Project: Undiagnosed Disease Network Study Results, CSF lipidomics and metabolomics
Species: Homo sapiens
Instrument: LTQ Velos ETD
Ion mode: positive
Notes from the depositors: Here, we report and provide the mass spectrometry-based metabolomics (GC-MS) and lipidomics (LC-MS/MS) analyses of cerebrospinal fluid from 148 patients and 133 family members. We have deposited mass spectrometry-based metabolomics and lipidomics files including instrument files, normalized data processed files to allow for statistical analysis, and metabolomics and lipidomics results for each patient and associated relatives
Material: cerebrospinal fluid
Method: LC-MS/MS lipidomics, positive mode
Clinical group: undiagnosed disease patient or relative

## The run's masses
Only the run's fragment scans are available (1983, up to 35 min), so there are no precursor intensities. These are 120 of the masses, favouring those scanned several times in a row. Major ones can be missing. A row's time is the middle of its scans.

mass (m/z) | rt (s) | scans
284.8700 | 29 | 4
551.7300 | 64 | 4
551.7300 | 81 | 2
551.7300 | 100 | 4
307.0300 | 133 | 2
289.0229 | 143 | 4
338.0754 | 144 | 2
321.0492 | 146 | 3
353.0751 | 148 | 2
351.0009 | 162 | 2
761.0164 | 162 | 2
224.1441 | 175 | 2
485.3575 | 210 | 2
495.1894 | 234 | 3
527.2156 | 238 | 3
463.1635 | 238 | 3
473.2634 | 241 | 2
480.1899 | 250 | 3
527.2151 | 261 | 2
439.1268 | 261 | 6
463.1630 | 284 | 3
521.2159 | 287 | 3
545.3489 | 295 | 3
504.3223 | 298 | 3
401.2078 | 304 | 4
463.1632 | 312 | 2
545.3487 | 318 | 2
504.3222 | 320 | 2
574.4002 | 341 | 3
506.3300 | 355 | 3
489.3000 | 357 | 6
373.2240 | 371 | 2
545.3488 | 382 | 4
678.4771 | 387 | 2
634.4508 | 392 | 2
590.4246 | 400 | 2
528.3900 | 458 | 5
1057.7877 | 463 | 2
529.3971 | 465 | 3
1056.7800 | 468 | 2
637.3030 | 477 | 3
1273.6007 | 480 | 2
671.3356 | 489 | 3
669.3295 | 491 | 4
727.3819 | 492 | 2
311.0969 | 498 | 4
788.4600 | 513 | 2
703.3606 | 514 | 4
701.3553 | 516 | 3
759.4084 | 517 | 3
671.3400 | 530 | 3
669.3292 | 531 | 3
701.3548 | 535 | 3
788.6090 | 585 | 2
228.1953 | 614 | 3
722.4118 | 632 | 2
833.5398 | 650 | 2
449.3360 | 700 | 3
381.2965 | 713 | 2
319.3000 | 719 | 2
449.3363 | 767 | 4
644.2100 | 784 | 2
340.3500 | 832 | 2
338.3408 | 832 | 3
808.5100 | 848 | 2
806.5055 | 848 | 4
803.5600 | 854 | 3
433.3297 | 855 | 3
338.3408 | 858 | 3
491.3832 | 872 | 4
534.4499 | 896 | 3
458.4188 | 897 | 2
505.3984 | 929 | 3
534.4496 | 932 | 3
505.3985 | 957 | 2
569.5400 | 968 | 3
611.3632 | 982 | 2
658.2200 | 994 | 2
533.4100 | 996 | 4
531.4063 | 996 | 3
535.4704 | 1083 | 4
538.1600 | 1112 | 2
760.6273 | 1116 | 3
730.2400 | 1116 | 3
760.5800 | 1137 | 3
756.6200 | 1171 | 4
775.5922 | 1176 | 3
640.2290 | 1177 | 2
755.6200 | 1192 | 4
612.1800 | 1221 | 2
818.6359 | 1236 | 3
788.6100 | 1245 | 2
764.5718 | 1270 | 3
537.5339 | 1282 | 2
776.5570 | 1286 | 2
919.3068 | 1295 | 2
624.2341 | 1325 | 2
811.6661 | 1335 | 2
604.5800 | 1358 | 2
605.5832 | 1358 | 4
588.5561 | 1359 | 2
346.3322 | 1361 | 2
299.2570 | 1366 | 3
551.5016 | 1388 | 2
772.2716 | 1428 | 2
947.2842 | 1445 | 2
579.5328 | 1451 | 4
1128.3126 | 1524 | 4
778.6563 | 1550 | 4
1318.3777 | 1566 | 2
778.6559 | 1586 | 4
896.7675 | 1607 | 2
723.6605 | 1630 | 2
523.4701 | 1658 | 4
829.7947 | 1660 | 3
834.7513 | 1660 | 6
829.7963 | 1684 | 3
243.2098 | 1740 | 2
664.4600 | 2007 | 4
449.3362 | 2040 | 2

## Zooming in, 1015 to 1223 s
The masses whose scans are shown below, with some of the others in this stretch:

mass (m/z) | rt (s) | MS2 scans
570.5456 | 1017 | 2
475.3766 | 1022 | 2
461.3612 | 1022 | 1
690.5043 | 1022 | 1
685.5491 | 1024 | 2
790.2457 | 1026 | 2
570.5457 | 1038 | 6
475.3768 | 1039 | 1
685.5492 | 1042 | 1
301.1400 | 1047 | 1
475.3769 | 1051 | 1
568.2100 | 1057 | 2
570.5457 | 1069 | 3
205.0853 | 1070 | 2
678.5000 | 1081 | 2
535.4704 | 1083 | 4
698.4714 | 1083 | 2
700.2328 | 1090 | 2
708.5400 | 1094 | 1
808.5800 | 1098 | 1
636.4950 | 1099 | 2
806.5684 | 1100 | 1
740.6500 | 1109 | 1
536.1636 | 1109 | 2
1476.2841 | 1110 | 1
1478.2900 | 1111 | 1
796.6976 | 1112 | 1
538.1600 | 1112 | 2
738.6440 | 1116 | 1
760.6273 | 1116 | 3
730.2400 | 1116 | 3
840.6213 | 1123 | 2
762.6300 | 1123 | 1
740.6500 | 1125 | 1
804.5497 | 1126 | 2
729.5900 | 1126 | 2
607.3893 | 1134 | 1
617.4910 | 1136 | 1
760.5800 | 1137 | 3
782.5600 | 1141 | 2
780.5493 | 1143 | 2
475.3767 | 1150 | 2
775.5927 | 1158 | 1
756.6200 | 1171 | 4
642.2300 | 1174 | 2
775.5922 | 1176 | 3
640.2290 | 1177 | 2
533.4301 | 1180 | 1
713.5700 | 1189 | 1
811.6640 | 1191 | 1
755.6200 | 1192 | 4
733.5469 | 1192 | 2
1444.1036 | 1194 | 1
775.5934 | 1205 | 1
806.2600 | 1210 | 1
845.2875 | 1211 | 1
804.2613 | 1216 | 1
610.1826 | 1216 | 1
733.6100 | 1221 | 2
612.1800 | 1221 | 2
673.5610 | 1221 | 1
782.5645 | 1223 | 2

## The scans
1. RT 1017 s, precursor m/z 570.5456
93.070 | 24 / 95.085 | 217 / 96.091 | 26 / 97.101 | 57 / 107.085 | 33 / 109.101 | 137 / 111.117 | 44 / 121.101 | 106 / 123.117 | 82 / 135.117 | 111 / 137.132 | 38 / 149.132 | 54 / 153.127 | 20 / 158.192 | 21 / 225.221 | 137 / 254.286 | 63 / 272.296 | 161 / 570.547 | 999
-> Fragments with one fitting formula: 153.127 C10H17O+, 149.132 C11H17+, 137.132 C10H17+, 135.117 C10H15+, 123.117 C9H15+, 121.101 C9H13+, 111.117 C8H15+, 109.101 C8H13+, 107.085 C8H11+, 97.101 C7H13+, 95.085 C7H11+, 93.070 C7H9+.

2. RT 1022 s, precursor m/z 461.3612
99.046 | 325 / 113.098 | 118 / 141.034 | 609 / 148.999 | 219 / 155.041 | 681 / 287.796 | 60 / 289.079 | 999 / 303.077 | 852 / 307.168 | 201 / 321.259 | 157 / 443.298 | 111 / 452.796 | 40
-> Tentative composition C29H49O4+. This scan alone may not settle the call. Much of the strong signal is not assigned to this ion.

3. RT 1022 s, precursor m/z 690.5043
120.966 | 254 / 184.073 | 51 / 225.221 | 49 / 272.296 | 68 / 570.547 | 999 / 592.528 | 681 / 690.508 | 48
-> Tentatively the lipid PC 29:1 (C37H72NO8P, [M+H]+). (p = 0.63).
Peaks: 184.073: C5H15NO4P+ | 225.221: C15H29O+ | 570.547: C35H72NO4+ | 592.528: C37H70NO4+ loss of H3PO4 | 690.508: C37H73NO8P+ (precursor)

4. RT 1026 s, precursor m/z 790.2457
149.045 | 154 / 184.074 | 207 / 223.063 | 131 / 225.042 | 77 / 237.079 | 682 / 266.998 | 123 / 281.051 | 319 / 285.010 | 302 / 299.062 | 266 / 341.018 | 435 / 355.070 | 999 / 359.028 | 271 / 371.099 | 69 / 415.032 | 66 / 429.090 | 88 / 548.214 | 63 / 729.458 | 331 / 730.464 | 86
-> Fragments with one fitting formula: 149.045 C5H9O5+.

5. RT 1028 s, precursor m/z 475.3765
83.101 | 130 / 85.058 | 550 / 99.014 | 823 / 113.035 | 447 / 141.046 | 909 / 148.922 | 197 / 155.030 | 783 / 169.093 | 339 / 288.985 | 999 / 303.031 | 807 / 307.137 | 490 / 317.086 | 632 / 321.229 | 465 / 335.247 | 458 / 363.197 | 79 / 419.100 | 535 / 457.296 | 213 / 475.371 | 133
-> Tentative composition C30H51O4+. This scan alone may not settle the call. Much of the strong signal is not assigned to this ion.

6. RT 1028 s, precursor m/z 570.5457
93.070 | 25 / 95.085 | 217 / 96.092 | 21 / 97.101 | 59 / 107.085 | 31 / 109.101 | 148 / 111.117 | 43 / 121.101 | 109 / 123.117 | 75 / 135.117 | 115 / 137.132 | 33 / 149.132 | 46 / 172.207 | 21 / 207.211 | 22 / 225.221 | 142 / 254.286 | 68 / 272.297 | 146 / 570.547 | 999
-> Fragments with one fitting formula: 149.132 C11H17+, 137.132 C10H17+, 135.117 C10H15+, 123.117 C9H15+, 121.101 C9H13+, 111.117 C8H15+, 109.101 C8H13+, 107.085 C8H11+, 97.101 C7H13+, 95.085 C7H11+, 93.070 C7H9+.

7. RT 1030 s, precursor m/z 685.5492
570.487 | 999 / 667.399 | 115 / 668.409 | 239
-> Tentative composition C42H73N2O5+. (p = 0.50).
Peaks: 570.487: C37H64NO3+
Ranked candidates for C42H72N2O5 [M+H]+: Tinuvin144, CCCCC(Cc1cc(C(C)(C)C)c(O)c(C(C)(C)C)c1)(C(=O)OC1CC(C)(C)N(C)C(C)(C)C1)C(=O)OC1CC(C)(C)N(C)C(C)(C)C1, p=0.12 | other, p=0.88

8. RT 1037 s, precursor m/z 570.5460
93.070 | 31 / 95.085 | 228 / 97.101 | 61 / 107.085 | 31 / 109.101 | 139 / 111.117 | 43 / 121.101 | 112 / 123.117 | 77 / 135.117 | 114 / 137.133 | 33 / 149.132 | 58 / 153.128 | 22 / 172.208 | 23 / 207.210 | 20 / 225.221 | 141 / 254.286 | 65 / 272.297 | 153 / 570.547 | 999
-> Fragments with one fitting formula: 153.128 C10H17O+, 149.132 C11H17+, 137.133 C10H17+, 135.117 C10H15+, 123.117 C9H15+, 121.101 C9H13+, 111.117 C8H15+, 109.101 C8H13+, 107.085 C8H11+, 97.101 C7H13+, 95.085 C7H11+, 93.070 C7H9+.

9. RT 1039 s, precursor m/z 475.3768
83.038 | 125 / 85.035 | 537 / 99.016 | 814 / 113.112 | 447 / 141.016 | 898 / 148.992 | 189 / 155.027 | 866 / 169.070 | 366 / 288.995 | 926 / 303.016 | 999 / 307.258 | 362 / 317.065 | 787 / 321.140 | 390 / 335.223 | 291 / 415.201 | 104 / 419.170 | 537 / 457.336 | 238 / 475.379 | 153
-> Tentative composition C30H51O4+. This scan alone may not settle the call. Much of the strong signal is not assigned to this ion.

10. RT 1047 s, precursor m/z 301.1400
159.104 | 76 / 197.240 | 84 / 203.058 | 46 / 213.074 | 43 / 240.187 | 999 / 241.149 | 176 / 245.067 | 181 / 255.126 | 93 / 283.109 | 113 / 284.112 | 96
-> Tentative composition C16H22NaO4+. This scan alone may not settle the call.

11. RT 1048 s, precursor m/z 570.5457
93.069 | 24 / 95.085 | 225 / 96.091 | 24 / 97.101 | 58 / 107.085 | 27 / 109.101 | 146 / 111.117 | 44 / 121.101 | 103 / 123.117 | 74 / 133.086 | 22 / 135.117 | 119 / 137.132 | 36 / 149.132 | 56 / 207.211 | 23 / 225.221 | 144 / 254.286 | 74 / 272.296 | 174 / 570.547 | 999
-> Fragments with one fitting formula: 149.132 C11H17+, 137.132 C10H17+, 135.117 C10H15+, 133.086 C6H13O3+, 123.117 C9H15+, 121.101 C9H13+, 111.117 C8H15+, 109.101 C8H13+, 107.085 C8H11+, 97.101 C7H13+, 95.085 C7H11+, 93.069 C7H9+.

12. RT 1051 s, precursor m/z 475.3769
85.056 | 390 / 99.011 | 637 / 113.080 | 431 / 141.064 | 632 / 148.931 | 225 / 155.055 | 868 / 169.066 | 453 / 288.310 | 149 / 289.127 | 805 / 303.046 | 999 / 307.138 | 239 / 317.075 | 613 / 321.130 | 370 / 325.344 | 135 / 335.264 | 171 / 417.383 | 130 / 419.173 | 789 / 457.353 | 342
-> Tentative composition C30H51O4+. This scan alone may not settle the call. Much of the strong signal is not assigned to this ion.

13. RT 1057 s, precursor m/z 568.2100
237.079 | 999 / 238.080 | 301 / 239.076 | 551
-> Candidate ion formulas, none certain: C29H34N3O7S+, score 0.14.

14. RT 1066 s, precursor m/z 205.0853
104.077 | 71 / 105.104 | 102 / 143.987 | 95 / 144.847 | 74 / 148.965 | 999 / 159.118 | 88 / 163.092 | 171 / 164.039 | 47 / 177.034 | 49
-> Tentative composition C12H13O3+. This scan alone may not settle the call. Much of the strong signal is not assigned to this ion.

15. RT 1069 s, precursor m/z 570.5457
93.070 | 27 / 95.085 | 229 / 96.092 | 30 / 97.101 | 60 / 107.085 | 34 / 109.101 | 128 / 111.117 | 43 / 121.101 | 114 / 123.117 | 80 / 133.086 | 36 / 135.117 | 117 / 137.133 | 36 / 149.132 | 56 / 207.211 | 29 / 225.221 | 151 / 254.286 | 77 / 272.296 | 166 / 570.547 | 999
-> Fragments with one fitting formula: 149.132 C11H17+, 137.133 C10H17+, 135.117 C10H15+, 133.086 C6H13O3+, 123.117 C9H15+, 121.101 C9H13+, 111.117 C8H15+, 109.101 C8H13+, 107.085 C8H11+, 97.101 C7H13+, 95.085 C7H11+, 93.070 C7H9+. Commonly read as 133.086 (polyethylene glycol unit), though other structures fit.

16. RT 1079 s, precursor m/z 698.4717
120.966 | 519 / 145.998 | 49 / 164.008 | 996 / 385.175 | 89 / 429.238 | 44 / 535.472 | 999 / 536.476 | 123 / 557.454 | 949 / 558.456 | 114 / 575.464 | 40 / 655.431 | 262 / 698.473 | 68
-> C36H70NNaO8P+; most likely C36H70NO8P as [M+Na]+. No structure assigned. (p = 0.99). Likely class: Glycerophospholipids.
Peaks: 145.998: C2H6NNaO3P+ | 164.008: C2H8NNaO4P+ | 385.175: C17H31NaO6P+ | 429.238: C20H39NaO6P+ | 535.472: C34H63O4+ | 557.454: C34H62NaO4+ | 575.464: C34H64NaO5+ | 655.431: C34H65NaO8P+ loss of C2H5N | 698.473: C36H70NNaO8P+ (precursor)

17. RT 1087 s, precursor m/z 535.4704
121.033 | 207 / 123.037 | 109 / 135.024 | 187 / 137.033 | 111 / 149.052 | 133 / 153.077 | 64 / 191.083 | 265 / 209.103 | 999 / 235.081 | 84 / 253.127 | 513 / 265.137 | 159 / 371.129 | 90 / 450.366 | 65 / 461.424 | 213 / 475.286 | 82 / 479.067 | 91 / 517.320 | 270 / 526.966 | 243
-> Composition C34H63O4+; not identified further. This scan alone may not settle the call. Much of the strong signal is not assigned to this ion.

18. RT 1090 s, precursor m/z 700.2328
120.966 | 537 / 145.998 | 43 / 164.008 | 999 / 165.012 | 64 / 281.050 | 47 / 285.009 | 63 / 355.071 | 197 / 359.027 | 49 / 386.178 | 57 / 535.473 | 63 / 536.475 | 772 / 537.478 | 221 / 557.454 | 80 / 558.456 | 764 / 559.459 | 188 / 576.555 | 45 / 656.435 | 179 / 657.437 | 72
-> Likely siloxane background ion. This scan alone may not settle the call. (p = 0.93)

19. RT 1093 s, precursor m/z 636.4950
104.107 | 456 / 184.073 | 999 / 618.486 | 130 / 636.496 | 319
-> Lipid LPC 26:0 (C34H70NO7P, [M+H]+), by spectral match.
Peaks: 104.107: C5H14NO+ | 184.073: C5H15NO4P+ | 636.496: C34H71NO7P+ (precursor)

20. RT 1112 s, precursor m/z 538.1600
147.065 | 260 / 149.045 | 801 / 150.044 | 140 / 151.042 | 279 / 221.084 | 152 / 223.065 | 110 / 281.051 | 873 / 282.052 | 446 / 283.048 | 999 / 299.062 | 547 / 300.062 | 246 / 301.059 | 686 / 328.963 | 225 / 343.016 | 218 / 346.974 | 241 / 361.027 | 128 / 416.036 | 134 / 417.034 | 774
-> Fragments with one fitting formula: 149.045 C5H9O5+, 147.065 C6H11O4+.

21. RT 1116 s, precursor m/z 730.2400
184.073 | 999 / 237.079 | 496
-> Candidate ion formulas, none certain: C38H40N3O10S+, score 0.10.

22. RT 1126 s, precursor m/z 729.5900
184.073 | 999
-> [M+H]+ of SM 36:2;O2, C41H81N2O6P. (p = 0.97).
Peaks: 184.073: C5H15NO4P+

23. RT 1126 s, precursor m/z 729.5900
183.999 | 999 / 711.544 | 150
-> Composition C41H82N2O6P+; not identified further. This scan alone may not settle the call.

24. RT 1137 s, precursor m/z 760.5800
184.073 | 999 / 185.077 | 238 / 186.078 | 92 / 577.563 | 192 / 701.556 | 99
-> Fragments are those of a phosphatidylcholine. Mass fits PC 34:1, C42H82NO8P, as [M+H]+. Sum composition; the individual chains are not resolved.
Peaks: 184.073: C5H15NO4P+

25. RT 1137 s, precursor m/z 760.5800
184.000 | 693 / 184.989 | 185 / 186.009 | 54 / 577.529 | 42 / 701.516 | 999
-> Tentative composition C42H83NO8P+. This scan alone may not settle the call.

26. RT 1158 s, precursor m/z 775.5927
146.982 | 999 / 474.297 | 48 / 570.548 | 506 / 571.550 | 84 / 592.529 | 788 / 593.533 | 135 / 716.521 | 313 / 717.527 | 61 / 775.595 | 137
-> Tentative composition C42H84N2O8P+. This ion alone may not settle the call. (p = 0.60).
Peaks: 474.297: C24H45NO6P+ | 592.529: C37H70NO4+ | 716.521: C39H75NO8P+ loss of C3H9N | 775.595: C42H84N2O8P+ (precursor)

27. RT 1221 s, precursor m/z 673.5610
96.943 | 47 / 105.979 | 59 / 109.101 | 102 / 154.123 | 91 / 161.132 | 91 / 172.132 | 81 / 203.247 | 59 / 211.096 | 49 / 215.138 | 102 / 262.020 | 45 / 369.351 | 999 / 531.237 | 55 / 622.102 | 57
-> Fragments with one fitting formula: 161.132 C12H17+, 109.101 C8H13+.

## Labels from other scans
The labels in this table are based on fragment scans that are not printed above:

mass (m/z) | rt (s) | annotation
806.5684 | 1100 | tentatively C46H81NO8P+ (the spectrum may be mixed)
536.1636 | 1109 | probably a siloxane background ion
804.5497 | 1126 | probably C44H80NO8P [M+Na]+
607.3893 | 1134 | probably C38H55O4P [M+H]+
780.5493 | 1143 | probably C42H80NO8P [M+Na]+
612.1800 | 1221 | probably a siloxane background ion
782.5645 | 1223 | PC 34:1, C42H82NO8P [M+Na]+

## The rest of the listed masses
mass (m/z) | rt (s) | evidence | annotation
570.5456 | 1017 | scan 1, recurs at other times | unknown (perhaps background, or a peak's tail)
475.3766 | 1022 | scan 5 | tentatively C30H51O4+ (the spectrum may be mixed)
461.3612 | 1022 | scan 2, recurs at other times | tentatively C29H49O4+ (the spectrum may be mixed) (perhaps background, or a peak's tail)
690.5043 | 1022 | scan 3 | tentatively PC 29:1, C37H72NO8P [M+H]+
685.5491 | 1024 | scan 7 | tentatively C42H73N2O5+
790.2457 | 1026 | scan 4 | unknown
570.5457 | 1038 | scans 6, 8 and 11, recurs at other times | unknown (perhaps background, or a peak's tail)
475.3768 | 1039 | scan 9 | tentatively C30H51O4+ (the spectrum may be mixed)
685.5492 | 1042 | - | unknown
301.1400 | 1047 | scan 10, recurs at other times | tentatively C16H22NaO4+ (perhaps background, or a peak's tail)
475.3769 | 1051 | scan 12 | tentatively C30H51O4+ (the spectrum may be mixed)
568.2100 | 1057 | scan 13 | unknown
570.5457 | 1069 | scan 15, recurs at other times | unknown (perhaps background, or a peak's tail)
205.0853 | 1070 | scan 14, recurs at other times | tentatively C12H13O3+ (the spectrum may be mixed) (perhaps background, or a peak's tail)
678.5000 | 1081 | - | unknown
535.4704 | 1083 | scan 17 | probably C34H63O4+ (the spectrum may be mixed)
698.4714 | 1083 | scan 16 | probably C36H70NO8P [M+Na]+
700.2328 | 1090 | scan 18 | probably a siloxane background ion
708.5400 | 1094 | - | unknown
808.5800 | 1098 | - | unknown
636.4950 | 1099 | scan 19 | putatively LPC 26:0, C34H70NO7P [M+H]+
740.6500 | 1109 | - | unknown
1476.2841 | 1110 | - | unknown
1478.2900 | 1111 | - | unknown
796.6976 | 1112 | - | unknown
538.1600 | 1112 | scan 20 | unknown
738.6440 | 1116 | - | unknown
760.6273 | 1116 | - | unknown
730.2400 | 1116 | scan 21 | unknown
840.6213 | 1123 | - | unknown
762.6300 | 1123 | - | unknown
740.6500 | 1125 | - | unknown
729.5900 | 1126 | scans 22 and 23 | SM 36:2;O2, C41H81N2O6P [M+H]+
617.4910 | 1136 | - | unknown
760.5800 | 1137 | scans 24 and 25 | PC 34:1, C42H82NO8P [M+H]+
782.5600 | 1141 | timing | probably [M+Na]+ of the molecule that gives 760.5800 (PC 34:1)
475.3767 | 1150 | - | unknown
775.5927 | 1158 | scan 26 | tentatively C42H84N2O8P+
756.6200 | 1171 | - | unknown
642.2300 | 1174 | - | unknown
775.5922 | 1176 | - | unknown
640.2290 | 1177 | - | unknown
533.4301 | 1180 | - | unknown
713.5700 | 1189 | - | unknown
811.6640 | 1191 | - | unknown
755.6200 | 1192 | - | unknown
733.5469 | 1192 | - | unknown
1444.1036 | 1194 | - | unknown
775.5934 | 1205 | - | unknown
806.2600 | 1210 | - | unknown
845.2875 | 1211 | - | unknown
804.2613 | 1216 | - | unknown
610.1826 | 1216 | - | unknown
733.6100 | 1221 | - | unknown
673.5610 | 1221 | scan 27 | unknown

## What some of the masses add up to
- At 1137 s, 2 masses probably come from one molecule, PC 34:1 (C42H82NO8P): 760.5800 [M+H]+ and 782.5600 [M+Na]+.